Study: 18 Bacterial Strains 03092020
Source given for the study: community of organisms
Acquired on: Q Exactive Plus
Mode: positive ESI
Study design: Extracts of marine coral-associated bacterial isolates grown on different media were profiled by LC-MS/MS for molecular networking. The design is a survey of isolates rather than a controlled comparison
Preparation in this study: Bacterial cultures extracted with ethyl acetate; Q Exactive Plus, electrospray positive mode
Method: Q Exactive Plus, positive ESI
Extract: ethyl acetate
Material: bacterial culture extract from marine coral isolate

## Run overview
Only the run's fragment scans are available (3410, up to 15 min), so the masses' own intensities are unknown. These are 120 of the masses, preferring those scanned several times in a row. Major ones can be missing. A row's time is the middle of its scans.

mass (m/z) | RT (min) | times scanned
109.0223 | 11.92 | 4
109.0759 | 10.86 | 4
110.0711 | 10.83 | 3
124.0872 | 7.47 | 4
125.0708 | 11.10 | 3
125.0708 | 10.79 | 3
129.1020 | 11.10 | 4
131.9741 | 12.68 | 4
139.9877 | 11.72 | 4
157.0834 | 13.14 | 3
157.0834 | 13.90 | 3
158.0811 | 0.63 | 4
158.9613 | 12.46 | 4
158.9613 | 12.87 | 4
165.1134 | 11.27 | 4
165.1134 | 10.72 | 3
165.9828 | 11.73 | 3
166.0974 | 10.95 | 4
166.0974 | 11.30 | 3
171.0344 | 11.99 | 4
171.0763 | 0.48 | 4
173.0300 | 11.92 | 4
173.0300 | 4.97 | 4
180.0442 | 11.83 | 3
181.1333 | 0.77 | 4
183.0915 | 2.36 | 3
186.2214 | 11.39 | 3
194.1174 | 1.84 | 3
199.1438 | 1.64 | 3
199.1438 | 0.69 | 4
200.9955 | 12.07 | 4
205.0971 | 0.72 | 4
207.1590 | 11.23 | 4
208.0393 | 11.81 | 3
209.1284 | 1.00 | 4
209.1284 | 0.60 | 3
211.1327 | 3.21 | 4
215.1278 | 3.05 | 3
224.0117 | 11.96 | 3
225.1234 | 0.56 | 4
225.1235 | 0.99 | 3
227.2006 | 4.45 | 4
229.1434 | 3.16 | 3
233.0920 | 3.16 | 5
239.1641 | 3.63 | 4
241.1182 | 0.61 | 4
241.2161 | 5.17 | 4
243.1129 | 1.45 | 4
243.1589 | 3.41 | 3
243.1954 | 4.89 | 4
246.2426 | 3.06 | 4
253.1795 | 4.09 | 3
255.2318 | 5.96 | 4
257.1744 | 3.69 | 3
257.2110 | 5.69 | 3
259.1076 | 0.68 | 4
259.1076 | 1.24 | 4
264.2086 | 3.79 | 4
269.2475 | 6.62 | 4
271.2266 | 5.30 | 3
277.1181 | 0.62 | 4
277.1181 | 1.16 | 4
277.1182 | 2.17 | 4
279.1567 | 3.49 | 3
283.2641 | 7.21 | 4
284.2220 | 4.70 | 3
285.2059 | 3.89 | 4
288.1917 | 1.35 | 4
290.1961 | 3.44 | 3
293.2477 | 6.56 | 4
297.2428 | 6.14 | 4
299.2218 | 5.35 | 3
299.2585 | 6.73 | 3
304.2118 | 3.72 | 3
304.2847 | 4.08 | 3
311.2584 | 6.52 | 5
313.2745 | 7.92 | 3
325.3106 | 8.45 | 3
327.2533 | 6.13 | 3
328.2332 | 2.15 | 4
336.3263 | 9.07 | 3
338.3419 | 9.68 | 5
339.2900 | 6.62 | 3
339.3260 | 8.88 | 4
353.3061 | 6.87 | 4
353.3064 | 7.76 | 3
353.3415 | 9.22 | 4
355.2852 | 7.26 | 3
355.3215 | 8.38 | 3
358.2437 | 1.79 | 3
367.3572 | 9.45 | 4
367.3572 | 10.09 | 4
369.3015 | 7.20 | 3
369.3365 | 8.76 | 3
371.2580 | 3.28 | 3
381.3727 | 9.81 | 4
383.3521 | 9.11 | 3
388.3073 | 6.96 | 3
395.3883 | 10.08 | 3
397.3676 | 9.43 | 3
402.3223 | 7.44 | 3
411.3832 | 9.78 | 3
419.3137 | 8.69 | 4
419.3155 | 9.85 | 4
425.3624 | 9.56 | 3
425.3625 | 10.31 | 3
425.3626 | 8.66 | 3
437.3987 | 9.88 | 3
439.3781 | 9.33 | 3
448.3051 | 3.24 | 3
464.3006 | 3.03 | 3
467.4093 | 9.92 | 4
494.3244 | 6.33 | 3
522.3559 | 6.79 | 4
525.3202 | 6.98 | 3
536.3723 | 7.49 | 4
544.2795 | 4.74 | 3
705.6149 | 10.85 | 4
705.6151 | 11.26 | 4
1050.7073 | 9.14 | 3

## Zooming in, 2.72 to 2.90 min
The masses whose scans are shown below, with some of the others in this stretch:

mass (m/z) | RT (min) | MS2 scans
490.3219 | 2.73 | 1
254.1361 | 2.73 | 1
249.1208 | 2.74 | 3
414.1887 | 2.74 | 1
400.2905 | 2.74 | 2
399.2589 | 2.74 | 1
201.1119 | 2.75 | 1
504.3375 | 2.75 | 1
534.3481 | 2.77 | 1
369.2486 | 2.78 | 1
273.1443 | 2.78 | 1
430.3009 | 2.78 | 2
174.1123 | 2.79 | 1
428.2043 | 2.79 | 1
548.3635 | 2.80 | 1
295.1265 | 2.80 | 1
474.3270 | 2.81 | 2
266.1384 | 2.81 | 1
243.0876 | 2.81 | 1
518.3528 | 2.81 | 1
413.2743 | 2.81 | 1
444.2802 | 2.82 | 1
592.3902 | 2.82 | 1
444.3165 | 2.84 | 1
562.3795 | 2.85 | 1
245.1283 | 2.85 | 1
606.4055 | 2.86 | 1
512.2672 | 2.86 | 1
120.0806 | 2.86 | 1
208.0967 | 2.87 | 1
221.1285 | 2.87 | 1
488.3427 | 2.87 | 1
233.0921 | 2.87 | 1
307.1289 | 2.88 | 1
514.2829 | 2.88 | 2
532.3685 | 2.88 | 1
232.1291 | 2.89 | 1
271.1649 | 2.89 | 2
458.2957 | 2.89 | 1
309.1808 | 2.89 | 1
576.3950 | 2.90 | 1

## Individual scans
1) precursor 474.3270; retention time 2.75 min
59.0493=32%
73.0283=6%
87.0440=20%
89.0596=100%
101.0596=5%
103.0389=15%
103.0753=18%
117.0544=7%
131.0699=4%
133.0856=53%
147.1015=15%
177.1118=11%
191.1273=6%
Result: Likely formula C21H44O10 ([M+NH4]+, ion C21H48NO10+). (p = 0.98). Class: Organooxygen compounds.
Possible structures for C21H44O10 [M+NH4]+ (probability):
- 0.12 CCOCCOCCOCCOCCOCCOCCOCCOCCOCCOC
- 0.88 something else
Peaks:
- 59.0493 C3H7O+
- 73.0283 C3H5O2+
- 87.0440 C4H7O2+
- 89.0596 C4H9O2+
- 101.0596 C5H9O2+
- 103.0389 C4H7O3+
- 103.0753 C5H11O2+
- 117.0544 C5H9O3+
- 133.0856 C6H13O3+
- 147.1015 C7H15O3+
- 177.1118 C8H17O4+
- 191.1273 C9H19O4+

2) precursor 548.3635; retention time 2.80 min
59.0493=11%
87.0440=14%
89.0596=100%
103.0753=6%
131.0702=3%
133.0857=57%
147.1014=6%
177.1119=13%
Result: Likely formula C24H50O12 ([M+NH4]+, ion C24H54NO12+). (p = 0.93). Class: Organooxygen compounds.
Possible structures for C24H50O12 [M+NH4]+ (probability):
- 0.13 CCOCCOCCOCCOCCOCCOCCOCCOCCOCCOCCOCCO (in silico)
- 0.87 something else
Peaks:
- 59.0493 C3H7O+
- 87.0440 C4H7O2+
- 89.0596 C4H9O2+
- 103.0753 C5H11O2+
- 133.0857 C6H13O3+
- 147.1014 C7H15O3+
- 177.1119 C8H17O4+

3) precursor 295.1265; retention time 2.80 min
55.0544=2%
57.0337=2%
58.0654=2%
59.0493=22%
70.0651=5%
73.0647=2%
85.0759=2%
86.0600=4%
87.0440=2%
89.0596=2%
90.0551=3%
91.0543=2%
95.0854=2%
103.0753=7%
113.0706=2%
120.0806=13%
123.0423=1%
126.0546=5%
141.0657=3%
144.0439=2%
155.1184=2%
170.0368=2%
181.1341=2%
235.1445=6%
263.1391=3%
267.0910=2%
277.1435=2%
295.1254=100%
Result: Ion formula probably C12H20N2NaO5+. Another ion of the same compound would help confirm this. (p = 0.78).
Peaks:
- 55.0544 C4H7+
- 57.0337 C3H5O+
- 58.0654 C3H8N+
- 59.0493 C3H7O+
- 70.0651 C4H8N+
- 73.0647 C4H9O+
- 85.0759 C4H9N2+
- 86.0600 C4H8NO+
- 87.0440 C4H7O2+
- 89.0596 C4H9O2+
- 90.0551 C3H8NO2+
- 91.0543 C7H7+
- 95.0854 C7H11+
- 103.0753 C5H11O2+
- 113.0706 C5H9N2O+
- 120.0806 C8H10N+
- 123.0423 C5H8NaO2+
- 126.0546 C6H8NO2+
- 141.0657 C6H9N2O2+
- 144.0439 C9H6NO+
- 155.1184 C8H15N2O+
- 181.1341 C10H17N2O+
- 295.1254 C12H20N2NaO5+ precursor

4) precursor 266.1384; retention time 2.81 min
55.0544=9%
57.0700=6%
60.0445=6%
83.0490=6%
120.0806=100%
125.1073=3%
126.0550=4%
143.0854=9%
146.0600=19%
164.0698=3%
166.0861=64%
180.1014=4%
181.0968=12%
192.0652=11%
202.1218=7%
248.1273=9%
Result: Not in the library, but it fragments like 3-hydroxyundecanoyl phenylalanine (CCCCCCCCC(O)CC(=O)NC(Cc1ccccc1)C(=O)O) offset by -84.0939 = -C6H12. Likely C14H19NO4, observed as [M+H]+. Treat the relationship as a lead only.
Peaks:
- 55.0544 C4H7+
- 57.0700 C4H9+
- 83.0490 C5H7O+
- 120.0806 C8H10N+
- 146.0600 C9H8NO+
- 166.0861 C9H12NO2+
- 192.0652 C10H10NO3+
- 202.1218 C13H16NO+
- 248.1273 C14H18NO3+

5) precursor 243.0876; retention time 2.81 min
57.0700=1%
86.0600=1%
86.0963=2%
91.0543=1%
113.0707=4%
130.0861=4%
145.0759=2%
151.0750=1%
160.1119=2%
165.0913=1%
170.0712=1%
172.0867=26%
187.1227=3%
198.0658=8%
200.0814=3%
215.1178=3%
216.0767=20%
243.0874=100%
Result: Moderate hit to lumichrome, Cc1cc2nc3nc(O)nc(O)c3nc2cc1C; C12H10N4O2 as [M+H]+. The formula is firmer than the structure. Compound class: Pteridines and derivatives.
Peaks:
- 145.0759 C9H9N2+
- 170.0712 C10H8N3+
- 172.0867 C10H10N3+
- 198.0658 C11H8N3O+
- 200.0814 C11H10N3O+
- 216.0767 C11H10N3O2+
- 243.0874 C12H11N4O2+ precursor

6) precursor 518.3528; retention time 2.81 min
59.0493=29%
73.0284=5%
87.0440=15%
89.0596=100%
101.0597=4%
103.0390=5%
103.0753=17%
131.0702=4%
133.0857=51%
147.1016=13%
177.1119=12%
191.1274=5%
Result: Likely formula C23H48O11 ([M+NH4]+, ion C23H52NO11+). (p = 0.96). Class: Organooxygen compounds.
Peaks:
- 59.0493 C3H7O+
- 73.0284 C3H5O2+
- 87.0440 C4H7O2+
- 89.0596 C4H9O2+
- 101.0597 C5H9O2+
- 103.0390 C4H7O3+
- 103.0753 C5H11O2+
- 133.0857 C6H13O3+
- 147.1016 C7H15O3+
- 177.1119 C8H17O4+
- 191.1274 C9H19O4+

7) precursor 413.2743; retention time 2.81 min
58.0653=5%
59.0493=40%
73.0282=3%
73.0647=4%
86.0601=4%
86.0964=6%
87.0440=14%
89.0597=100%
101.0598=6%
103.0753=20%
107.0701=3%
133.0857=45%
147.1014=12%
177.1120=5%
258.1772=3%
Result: Likely formula C19H40O9 ([M+H]+, ion C19H41O9+). (p = 0.90). Class: Organooxygen compounds.
Peaks:
- 59.0493 C3H7O+
- 87.0440 C4H7O2+
- 89.0597 C4H9O2+
- 101.0598 C5H9O2+
- 103.0753 C5H11O2+
- 133.0857 C6H13O3+
- 147.1014 C7H15O3+
- 177.1120 C8H17O4+

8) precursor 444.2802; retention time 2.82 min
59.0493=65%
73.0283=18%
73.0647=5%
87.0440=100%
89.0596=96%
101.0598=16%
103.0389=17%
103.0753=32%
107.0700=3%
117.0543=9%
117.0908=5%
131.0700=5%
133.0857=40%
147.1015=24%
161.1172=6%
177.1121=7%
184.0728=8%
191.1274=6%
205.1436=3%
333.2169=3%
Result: Likely formula C19H38O10 ([M+NH4]+, ion C19H42NO10+). (p = 0.96).
Possible structures for C19H38O10 [M+NH4]+ (probability):
- 0.32 COCCOCCOCCOCCOCCOCCOCCOCCC(=O)OC
- 0.68 something else
Peaks:
- 59.0493 C3H7O+
- 73.0283 C3H5O2+
- 73.0647 C4H9O+
- 87.0440 C4H7O2+
- 89.0596 C4H9O2+
- 101.0598 C5H9O2+
- 103.0389 C4H7O3+
- 103.0753 C5H11O2+
- 117.0543 C5H9O3+
- 117.0908 C6H13O2+
- 131.0700 C6H11O3+
- 133.0857 C6H13O3+
- 147.1015 C7H15O3+
- 161.1172 C8H17O3+
- 177.1121 C8H17O4+
- 191.1274 C9H19O4+

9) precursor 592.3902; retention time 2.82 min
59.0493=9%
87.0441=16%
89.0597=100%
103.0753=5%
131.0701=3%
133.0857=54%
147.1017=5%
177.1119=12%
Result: Likely formula C26H54O13 ([M+NH4]+, ion C26H58NO13+). (p = 0.75). Class: Organooxygen compounds.
Possible structures for C26H54O13 [M+NH4]+ (probability):
- 0.43 CCOCCOCCOCCOCCOCCOCCOCCOCCOCCOCCOCCOCCO
- 0.05 OCCOCCOCCOCCOCCOCCCCOCCOCCOCCOCCOCCOCCO
- 0.52 something else
Peaks:
- 59.0493 C3H7O+
- 87.0441 C4H7O2+
- 89.0597 C4H9O2+
- 103.0753 C5H11O2+
- 133.0857 C6H13O3+
- 147.1017 C7H15O3+
- 177.1119 C8H17O4+

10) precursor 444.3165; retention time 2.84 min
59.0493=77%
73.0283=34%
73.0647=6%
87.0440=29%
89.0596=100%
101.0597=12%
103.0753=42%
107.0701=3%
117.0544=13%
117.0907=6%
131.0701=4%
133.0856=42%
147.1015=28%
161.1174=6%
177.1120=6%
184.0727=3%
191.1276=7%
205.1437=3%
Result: Likely formula C20H42O9 ([M+NH4]+, ion C20H46NO9+). (p = 0.89). Class: Organooxygen compounds.
Peaks:
- 59.0493 C3H7O+
- 73.0283 C3H5O2+
- 73.0647 C4H9O+
- 87.0440 C4H7O2+
- 89.0596 C4H9O2+
- 101.0597 C5H9O2+
- 103.0753 C5H11O2+
- 117.0544 C5H9O3+
- 117.0907 C6H13O2+
- 131.0701 C6H11O3+
- 133.0856 C6H13O3+
- 147.1015 C7H15O3+
- 161.1174 C8H17O3+
- 177.1120 C8H17O4+
- 191.1276 C9H19O4+

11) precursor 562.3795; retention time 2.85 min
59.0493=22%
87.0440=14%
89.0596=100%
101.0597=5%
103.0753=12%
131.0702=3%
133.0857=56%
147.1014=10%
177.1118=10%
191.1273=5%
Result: Likely formula C25H52O12 ([M+NH4]+, ion C25H56NO12+). (p = 0.99). Class: Organooxygen compounds.
Possible structures for C25H52O12 [M+NH4]+ (probability):
- 0.06 CC(C)OCCOCCOCCOCCOCCOCCOCCOCCOCCOCCOCCO
- 0.05 CCOCCOCCOCCOCCOCCOCCOCCOCCOCCOCCOCCOC
- 0.04 CC(COCCOCCOCCOCCOCCO)OCC(C)OCC(C)OCCOCCOCCO (in silico)
- 0.85 something else
Peaks:
- 59.0493 C3H7O+
- 87.0440 C4H7O2+
- 89.0596 C4H9O2+
- 101.0597 C5H9O2+
- 103.0753 C5H11O2+
- 133.0857 C6H13O3+
- 147.1014 C7H15O3+
- 177.1118 C8H17O4+
- 191.1273 C9H19O4+

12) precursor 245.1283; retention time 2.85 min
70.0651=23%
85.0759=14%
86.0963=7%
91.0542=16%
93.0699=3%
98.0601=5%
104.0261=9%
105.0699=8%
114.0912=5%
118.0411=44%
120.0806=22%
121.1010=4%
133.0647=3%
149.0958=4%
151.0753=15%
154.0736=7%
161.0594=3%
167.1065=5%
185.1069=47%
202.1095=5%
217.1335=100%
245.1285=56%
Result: Likely formula C14H16N2O2 ([M+H]+, ion C14H17N2O2+). (p = 0.76).
Possible structures for C14H16N2O2 [M+H]+ (probability):
- 0.19 cyclo(L-Phe-D-Pro), O=C1NC(Cc2ccccc2)C(=O)N2CCCC12
- 0.81 something else
Peaks:
- 70.0651 C4H8N+
- 85.0759 C4H9N2+
- 86.0963 C5H12N+
- 91.0542 C7H7+
- 98.0601 C5H8NO+
- 105.0699 C8H9+
- 114.0912 C6H12NO+
- 118.0411 C8H6O+•
- 120.0806 C8H10N+
- 149.0958 C10H13O+
- 151.0753 C9H11O2+
- 167.1065 C10H15O2+
- 185.1069 C12H13N2+
- 217.1335 C13H17N2O+
- 245.1285 C14H17N2O2+ precursor

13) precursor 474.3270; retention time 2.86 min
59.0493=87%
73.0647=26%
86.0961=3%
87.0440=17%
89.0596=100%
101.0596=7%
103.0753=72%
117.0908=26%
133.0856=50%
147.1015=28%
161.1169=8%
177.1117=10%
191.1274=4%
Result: Likely formula C21H44O10 ([M+NH4]+, ion C21H48NO10+). (p = 0.96). Class: Organooxygen compounds.
Possible structures for C21H44O10 [M+NH4]+ (probability):
- 0.12 CCOCCOCCOCCOCCOCCOCCOCCOCCOCCOC
- 0.88 something else
Peaks:
- 59.0493 C3H7O+
- 73.0647 C4H9O+
- 87.0440 C4H7O2+
- 89.0596 C4H9O2+
- 101.0596 C5H9O2+
- 103.0753 C5H11O2+
- 117.0908 C6H13O2+
- 133.0856 C6H13O3+
- 147.1015 C7H15O3+
- 161.1169 C8H17O3+
- 177.1117 C8H17O4+

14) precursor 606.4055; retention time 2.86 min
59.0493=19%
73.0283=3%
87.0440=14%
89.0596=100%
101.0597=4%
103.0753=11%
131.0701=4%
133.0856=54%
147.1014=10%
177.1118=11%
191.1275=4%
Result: Likely formula C27H56O13 ([M+NH4]+, ion C27H60NO13+). (p = 0.99). Class: Organooxygen compounds.
Peaks:
- 59.0493 C3H7O+
- 87.0440 C4H7O2+
- 89.0596 C4H9O2+
- 101.0597 C5H9O2+
- 103.0753 C5H11O2+
- 133.0856 C6H13O3+
- 147.1014 C7H15O3+
- 177.1118 C8H17O4+

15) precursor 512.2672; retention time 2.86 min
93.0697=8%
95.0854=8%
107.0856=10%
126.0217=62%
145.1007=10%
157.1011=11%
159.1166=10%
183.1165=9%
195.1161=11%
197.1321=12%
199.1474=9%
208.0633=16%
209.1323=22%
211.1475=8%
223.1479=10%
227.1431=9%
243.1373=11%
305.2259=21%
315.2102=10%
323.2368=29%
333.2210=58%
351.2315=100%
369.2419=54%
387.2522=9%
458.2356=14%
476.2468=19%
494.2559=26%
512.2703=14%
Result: Composition C26H42NO7S+; not identified further. (p = 0.99). Class: Steroids and steroid derivatives.
Peaks:
- 93.0697 C7H9+
- 95.0854 C7H11+
- 107.0856 C8H11+
- 126.0217 C2H8NO3S+
- 145.1007 C11H13+
- 157.1011 C12H13+
- 159.1166 C12H15+
- 183.1165 C14H15+
- 195.1161 C15H15+
- 197.1321 C15H17+
- 199.1474 C15H19+
- 208.0633 C7H14NO4S+
- 209.1323 C16H17+
- 211.1475 C16H19+
- 223.1479 C17H19+
- 227.1431 C16H19O+
- 243.1373 C16H19O2+
- 305.2259 C23H29+
- 315.2102 C24H27+
- 323.2368 C23H31O+
- 333.2210 C24H29O+
- 351.2315 C24H31O2+
- 369.2419 C24H33O3+
- 387.2522 C24H35O4+
- 458.2356 C26H36NO4S+
- 476.2468 C26H38NO5S+
- 494.2559 C26H40NO6S+
- 512.2703 C26H42NO7S+ precursor

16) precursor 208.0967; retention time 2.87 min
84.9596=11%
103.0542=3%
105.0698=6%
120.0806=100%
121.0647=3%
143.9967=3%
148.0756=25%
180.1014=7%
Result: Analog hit: 3-hydroxypentanoyl phenylalanine | CCC(O)CC(=O)NC(Cc1ccccc1)C(=O)O | [M+H]+ | delta -58.0419 | -C3H6O. Formula C11H13NO3, [M+H]+. The formula is firmer than the structure.
Peaks:
- 103.0542 C8H7+
- 120.0806 C8H10N+
- 121.0647 C8H9O+
- 148.0756 C9H10NO+
- 180.1014 C10H14NO2+

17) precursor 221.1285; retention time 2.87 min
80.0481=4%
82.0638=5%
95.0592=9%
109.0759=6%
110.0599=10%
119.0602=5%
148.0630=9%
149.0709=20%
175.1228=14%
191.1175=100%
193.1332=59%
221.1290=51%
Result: Likely formula C12H16N2O2 ([M+H]+, ion C12H17N2O2+). (p = 0.83).
Peaks:
- 109.0759 C6H9N2+
- 110.0599 C6H8NO+
- 119.0602 C7H7N2+
- 149.0709 C8H9N2O+
- 175.1228 C11H15N2+
- 191.1175 C11H15N2O+
- 193.1332 C11H17N2O+
- 221.1290 C12H17N2O2+ precursor

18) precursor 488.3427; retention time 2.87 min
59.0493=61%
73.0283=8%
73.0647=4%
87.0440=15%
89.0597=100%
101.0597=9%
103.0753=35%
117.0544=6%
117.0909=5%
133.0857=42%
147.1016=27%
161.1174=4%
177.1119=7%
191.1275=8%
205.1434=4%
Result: Likely formula C22H46O10 ([M+NH4]+, ion C22H50NO10+). (p = 0.98). Class: Organooxygen compounds.
Possible structures for C22H46O10 [M+NH4]+ (probability):
- 0.28 CCCOCCOCCOCCOCCOCCOCCOCCOCCOCCOC
- 0.11 COCCOCCOCCOCCOCCOCCOCCOCCOCCOC(C)C
- 0.61 something else
Peaks:
- 59.0493 C3H7O+
- 73.0283 C3H5O2+
- 73.0647 C4H9O+
- 87.0440 C4H7O2+
- 89.0597 C4H9O2+
- 101.0597 C5H9O2+
- 103.0753 C5H11O2+
- 117.0544 C5H9O3+
- 117.0909 C6H13O2+
- 133.0857 C6H13O3+
- 147.1016 C7H15O3+
- 161.1174 C8H17O3+
- 177.1119 C8H17O4+
- 191.1275 C9H19O4+

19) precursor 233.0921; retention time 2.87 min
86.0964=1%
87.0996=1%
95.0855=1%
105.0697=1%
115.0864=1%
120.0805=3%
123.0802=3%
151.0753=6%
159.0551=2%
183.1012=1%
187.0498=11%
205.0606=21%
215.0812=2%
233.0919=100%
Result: Composition C12H13N2O3+; not identified further. (p = 1.00). Class: Diazanaphthalenes.
Peaks:
- 105.0697 C8H9+
- 120.0805 C8H10N+
- 123.0802 C8H11O+
- 151.0753 C9H11O2+
- 159.0551 C9H7N2O+
- 187.0498 C10H7N2O2+
- 205.0606 C10H9N2O3+
- 215.0812 C12H11N2O2+
- 233.0919 C12H13N2O3+ precursor

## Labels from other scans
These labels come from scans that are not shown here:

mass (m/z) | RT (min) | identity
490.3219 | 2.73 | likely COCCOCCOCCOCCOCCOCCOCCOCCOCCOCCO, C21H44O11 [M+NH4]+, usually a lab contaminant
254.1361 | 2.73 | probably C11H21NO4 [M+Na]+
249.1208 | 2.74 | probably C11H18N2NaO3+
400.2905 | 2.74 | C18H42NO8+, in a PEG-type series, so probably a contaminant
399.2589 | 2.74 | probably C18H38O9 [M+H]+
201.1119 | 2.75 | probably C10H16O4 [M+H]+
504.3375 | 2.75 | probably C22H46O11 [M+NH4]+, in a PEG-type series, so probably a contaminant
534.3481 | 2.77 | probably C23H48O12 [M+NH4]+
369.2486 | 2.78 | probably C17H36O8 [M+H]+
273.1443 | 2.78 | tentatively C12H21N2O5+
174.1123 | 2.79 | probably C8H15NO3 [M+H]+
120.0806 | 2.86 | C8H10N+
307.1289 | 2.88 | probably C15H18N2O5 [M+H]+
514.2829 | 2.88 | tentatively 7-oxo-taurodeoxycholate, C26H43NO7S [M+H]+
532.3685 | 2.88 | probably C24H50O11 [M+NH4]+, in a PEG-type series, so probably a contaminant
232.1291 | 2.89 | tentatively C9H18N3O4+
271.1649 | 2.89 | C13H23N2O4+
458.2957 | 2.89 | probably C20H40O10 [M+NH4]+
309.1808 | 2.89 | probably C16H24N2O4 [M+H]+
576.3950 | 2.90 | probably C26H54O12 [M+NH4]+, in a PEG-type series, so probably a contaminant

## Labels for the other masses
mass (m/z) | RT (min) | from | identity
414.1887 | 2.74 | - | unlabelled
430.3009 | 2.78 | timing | probably [M+NH4]+ of the molecule that gives 413.2743 (C19H40O9)
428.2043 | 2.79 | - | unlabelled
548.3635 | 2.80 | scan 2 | probably C24H50O12 [M+NH4]+, in a PEG-type series, so probably a contaminant
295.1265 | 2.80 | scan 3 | tentatively C12H20N2NaO5+
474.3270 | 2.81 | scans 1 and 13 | probably C21H44O10 [M+NH4]+, in a PEG-type series, so probably a contaminant
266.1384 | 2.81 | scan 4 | probably C14H19NO4 [M+H]+
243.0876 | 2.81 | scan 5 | tentatively lumichrome or an isomer, C12H10N4O2 [M+H]+
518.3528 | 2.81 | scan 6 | probably C23H48O11 [M+NH4]+, in a PEG-type series, so probably a contaminant
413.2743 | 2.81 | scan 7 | probably C19H40O9 [M+H]+
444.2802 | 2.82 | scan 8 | probably C19H38O10 [M+NH4]+
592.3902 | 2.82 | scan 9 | probably C26H54O13 [M+NH4]+, in a PEG-type series, so probably a contaminant
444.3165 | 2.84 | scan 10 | probably C20H42O9 [M+NH4]+, in a PEG-type series, so probably a contaminant
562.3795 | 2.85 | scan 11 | probably C25H52O12 [M+NH4]+, in a PEG-type series, so probably a contaminant
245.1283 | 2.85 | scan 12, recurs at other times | probably C14H16N2O2 [M+H]+ (perhaps background, or a peak's tail)
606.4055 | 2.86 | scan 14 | probably C27H56O13 [M+NH4]+, in a PEG-type series, so probably a contaminant
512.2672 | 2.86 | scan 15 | C26H42NO7S+
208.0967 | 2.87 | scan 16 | probably C11H13NO3 [M+H]+
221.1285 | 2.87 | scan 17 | probably C12H16N2O2 [M+H]+
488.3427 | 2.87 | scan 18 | probably C22H46O10 [M+NH4]+, in a PEG-type series, so probably a contaminant
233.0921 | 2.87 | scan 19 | C12H13N2O3+

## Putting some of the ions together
- At 2.81 min, 2 masses probably come from one molecule, C19H40O9: 413.2743 [M+H]+ and 430.3009 [M+NH4]+.